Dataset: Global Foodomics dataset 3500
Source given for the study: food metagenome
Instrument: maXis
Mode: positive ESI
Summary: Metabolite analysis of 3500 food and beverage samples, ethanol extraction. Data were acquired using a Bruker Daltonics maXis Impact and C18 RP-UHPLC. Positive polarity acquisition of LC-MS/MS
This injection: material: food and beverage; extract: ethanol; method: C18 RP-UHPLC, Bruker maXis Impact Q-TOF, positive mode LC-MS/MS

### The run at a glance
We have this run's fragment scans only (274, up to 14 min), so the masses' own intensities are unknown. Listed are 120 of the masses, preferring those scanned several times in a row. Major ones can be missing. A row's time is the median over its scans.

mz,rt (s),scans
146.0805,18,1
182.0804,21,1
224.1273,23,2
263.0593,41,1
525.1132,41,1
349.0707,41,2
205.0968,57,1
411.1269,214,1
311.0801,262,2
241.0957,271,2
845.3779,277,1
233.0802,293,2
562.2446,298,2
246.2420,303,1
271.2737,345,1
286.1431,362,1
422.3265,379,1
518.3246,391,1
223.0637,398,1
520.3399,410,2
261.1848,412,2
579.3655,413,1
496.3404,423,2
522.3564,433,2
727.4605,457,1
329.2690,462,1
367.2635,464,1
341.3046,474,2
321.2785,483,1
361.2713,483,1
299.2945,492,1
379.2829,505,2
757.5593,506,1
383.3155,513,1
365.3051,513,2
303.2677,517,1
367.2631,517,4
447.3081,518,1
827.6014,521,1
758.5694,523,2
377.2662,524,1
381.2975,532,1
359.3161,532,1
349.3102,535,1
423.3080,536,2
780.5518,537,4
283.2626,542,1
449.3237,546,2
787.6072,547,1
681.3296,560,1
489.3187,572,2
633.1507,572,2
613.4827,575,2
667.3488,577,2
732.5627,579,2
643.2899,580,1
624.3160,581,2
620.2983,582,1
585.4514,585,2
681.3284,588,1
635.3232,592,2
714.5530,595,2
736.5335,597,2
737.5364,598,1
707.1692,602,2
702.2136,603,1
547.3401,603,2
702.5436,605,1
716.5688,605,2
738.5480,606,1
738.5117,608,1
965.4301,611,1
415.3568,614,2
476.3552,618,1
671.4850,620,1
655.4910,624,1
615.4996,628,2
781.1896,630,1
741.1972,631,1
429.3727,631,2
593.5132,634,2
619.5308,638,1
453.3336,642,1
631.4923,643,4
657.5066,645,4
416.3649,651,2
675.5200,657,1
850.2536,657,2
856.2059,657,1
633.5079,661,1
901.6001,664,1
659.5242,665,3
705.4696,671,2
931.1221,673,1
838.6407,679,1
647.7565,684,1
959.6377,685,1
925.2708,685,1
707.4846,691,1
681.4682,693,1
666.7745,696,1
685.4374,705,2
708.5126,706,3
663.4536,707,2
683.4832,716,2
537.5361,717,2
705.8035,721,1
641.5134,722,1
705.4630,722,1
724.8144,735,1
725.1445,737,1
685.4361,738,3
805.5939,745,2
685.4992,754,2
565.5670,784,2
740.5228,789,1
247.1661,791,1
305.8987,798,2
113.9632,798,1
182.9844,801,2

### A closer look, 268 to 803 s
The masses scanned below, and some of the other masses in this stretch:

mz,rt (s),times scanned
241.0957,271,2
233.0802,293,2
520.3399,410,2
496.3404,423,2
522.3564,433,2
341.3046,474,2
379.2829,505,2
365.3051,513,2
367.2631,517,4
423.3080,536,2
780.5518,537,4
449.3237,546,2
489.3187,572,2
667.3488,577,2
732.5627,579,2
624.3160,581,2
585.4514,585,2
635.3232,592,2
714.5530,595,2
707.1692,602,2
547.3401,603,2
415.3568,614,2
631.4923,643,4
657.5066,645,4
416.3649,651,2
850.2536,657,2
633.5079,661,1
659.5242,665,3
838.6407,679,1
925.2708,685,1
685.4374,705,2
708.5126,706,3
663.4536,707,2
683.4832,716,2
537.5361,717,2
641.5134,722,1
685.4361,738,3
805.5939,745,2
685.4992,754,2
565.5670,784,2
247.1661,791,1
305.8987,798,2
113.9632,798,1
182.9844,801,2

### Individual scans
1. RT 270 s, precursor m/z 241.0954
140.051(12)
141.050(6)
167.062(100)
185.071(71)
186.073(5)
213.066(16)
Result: [M+H]+ of C14H12N2O2; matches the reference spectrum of CCOC(=O)c1cc2c3ccccc3nc-2c[nH]1. No standard was run, so an isomer is possible.
Fragment ions:
- 185.071: C11H9N2O+ (loss of C3H4O)
- 213.066: C12H9N2O2+ (loss of C2H4)

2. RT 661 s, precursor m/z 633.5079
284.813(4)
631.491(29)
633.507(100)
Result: Ion formula probably C39H69O6+. This scan alone may not settle the call.

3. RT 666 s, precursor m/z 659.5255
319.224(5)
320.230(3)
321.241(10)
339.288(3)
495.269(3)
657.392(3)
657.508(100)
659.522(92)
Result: The ion is C39H72NaO6+.

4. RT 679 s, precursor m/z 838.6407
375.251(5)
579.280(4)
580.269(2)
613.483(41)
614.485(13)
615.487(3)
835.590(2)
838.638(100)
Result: Tentatively the lipid HexCer 40:1;O4 (C46H89NO10, [M+Na]+). Another ion of the same compound would help confirm this.

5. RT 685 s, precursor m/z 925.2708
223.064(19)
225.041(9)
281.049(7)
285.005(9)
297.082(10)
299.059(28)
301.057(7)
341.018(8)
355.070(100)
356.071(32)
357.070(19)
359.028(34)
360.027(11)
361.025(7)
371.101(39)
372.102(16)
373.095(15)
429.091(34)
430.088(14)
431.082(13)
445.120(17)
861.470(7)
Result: Likely siloxane background ion.

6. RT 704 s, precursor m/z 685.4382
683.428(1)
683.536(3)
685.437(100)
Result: The ion is C42H63NaO4P+. Another ion of the same compound would help confirm this.

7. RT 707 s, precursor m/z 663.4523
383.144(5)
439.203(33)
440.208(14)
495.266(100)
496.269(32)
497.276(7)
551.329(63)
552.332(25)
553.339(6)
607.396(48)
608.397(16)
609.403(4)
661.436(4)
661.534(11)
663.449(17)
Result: Tris(2,4-di-tert-butylphenyl)phosphate, C42H63O4P, [M+H]+, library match (level 2). SMILES CC(C)(C)c1ccc(OP(=O)(Oc2ccc(C(C)(C)C)cc2C(C)(C)C)Oc2ccc(C(C)(C)C)cc2C(C)(C)C)c(C(C)(C)C)c1.
Fragment ions:
- 439.203: C26H32O4P+
- 495.266: C30H40O4P+
- 551.329: C34H48O4P+
- 553.339: C34H50O4P+
- 663.449: C42H64O4P+ (precursor)

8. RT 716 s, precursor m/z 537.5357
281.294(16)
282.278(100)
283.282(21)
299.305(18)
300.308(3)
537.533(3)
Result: [M+H]+ of C34H68N2O2; a weak lead is N-[2-(hexadecanoylamino)ethyl]hexadecanamide, CCCCCCCCCCCCCCCC(=O)NCCNC(=O)CCCCCCCCCCCCCCC or something close to it. Likely class: Fatty Acyls.
Fragment ions:
- 281.294: C18H37N2+
- 282.278: C18H36NO+
- 299.305: C18H39N2O+
- 537.533: C34H69N2O2+ (precursor)

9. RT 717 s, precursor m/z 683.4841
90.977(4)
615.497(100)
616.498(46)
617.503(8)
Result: Formula candidates: C46H67O2S+, score 0.15.

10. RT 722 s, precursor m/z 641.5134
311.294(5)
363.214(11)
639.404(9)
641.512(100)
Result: Ion formula probably C41H69O5+.
Fragment ions:
- 311.294: C20H39O2+
- 363.214: C21H31O5+
- 641.512: C41H69O5+ (precursor)

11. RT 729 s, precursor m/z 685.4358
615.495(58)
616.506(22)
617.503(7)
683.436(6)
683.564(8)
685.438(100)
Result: Likely siloxane background ion. This scan alone may not settle the call.

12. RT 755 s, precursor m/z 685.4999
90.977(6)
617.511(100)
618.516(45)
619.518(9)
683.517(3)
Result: Formula candidates: C46H69O2S+, score 0.11.

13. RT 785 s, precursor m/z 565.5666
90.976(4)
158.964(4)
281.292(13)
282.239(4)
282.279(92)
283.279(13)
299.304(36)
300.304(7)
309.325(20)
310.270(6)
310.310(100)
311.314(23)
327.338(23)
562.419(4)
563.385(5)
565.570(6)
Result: [M+H]+ of C36H72N2O2; a weak lead is N-[2-(hexadecanoylamino)ethyl]octadecanamide, CCCCCCCCCCCCCCCCCC(=O)NCCNC(=O)CCCCCCCCCCCCCCC or something close to it.
Fragment ions:
- 282.279: C18H36NO+
- 299.304: C18H39N2O+
- 309.325: C20H41N2+
- 310.310: C20H40NO+
- 327.338: C20H43N2O+
- 565.570: C36H73N2O2+ (precursor)

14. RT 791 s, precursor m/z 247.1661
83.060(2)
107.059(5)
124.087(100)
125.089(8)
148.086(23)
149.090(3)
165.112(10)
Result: Ion formula probably C12H19N6+.
Fragment ions:
- 107.059: C6H7N2+
- 124.087: C6H10N3+
- 148.086: C8H10N3+ (loss of C4H9N3)
- 165.112: C8H13N4+ (loss of C4H6N2)

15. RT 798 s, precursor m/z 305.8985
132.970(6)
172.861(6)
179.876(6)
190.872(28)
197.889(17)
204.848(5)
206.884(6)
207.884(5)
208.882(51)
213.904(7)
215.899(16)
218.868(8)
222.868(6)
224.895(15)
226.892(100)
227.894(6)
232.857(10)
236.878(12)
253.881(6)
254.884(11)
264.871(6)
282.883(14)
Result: Likely inorganic or metal-containing ion.

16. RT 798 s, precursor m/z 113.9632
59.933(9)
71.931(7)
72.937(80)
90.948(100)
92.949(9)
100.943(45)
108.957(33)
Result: Likely inorganic or metal-containing ion.

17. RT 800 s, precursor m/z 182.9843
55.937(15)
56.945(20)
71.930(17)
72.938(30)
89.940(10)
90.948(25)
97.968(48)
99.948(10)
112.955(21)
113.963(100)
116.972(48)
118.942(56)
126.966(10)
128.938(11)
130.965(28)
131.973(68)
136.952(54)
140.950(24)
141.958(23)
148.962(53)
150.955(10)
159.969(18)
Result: Likely inorganic or metal-containing ion.

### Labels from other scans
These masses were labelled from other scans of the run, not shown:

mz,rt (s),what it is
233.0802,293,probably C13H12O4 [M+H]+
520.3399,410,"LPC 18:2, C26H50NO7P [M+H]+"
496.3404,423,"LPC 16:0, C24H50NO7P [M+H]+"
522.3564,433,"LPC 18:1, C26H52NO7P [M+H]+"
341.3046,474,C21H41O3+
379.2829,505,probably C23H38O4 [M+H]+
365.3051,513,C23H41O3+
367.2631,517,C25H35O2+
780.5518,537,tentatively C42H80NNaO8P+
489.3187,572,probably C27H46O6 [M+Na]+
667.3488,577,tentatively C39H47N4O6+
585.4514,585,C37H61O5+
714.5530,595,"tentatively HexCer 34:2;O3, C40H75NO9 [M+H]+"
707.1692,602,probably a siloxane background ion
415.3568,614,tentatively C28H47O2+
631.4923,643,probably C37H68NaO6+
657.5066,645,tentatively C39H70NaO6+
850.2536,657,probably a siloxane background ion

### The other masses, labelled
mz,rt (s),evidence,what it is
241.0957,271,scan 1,"putatively CCOC(=O)c1cc2c3ccccc3nc-2c[nH]1, C14H12N2O2 [M+H]+"
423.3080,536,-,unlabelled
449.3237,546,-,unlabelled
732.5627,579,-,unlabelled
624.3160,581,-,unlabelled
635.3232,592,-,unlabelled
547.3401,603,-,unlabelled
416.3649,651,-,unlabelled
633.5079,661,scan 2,tentatively C39H69O6+
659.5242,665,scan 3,probably C39H72NaO6+
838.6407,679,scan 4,"tentatively HexCer 40:1;O4, C46H89NO10 [M+Na]+"
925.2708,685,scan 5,probably a siloxane background ion
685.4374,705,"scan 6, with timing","probably [M+Na]+ of the molecule that gives 663.4536 (putatively Tris(2,4-di-tert-butylphenyl)phosphate), usually a lab contaminant"
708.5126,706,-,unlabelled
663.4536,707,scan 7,"putatively Tris(2,4-di-tert-butylphenyl)phosphate, C42H63O4P [M+H]+, usually a lab contaminant"
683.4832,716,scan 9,unlabelled
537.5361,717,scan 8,"tentatively N-[2-(hexadecanoylamino)ethyl]hexadecanamide or an isomer, C34H68N2O2 [M+H]+, usually a lab contaminant"
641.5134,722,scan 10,tentatively C41H69O5+
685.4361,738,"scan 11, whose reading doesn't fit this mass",unlabelled
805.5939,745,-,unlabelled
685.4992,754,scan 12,unlabelled
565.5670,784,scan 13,"tentatively N-[2-(hexadecanoylamino)ethyl]octadecanamide or an isomer, C36H72N2O2 [M+H]+, usually a lab contaminant"
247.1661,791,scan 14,tentatively C12H19N6+
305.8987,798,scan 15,probably an inorganic or metal-containing ion
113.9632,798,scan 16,probably an inorganic or metal-containing ion
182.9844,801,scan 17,probably an inorganic or metal-containing ion

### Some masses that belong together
- At 707 s, 2 masses probably come from one molecule, putatively Tris(2,4-di-tert-butylphenyl)phosphate (C42H63O4P), usually a lab contaminant: 663.4536 [M+H]+ and 685.4374 [M+Na]+.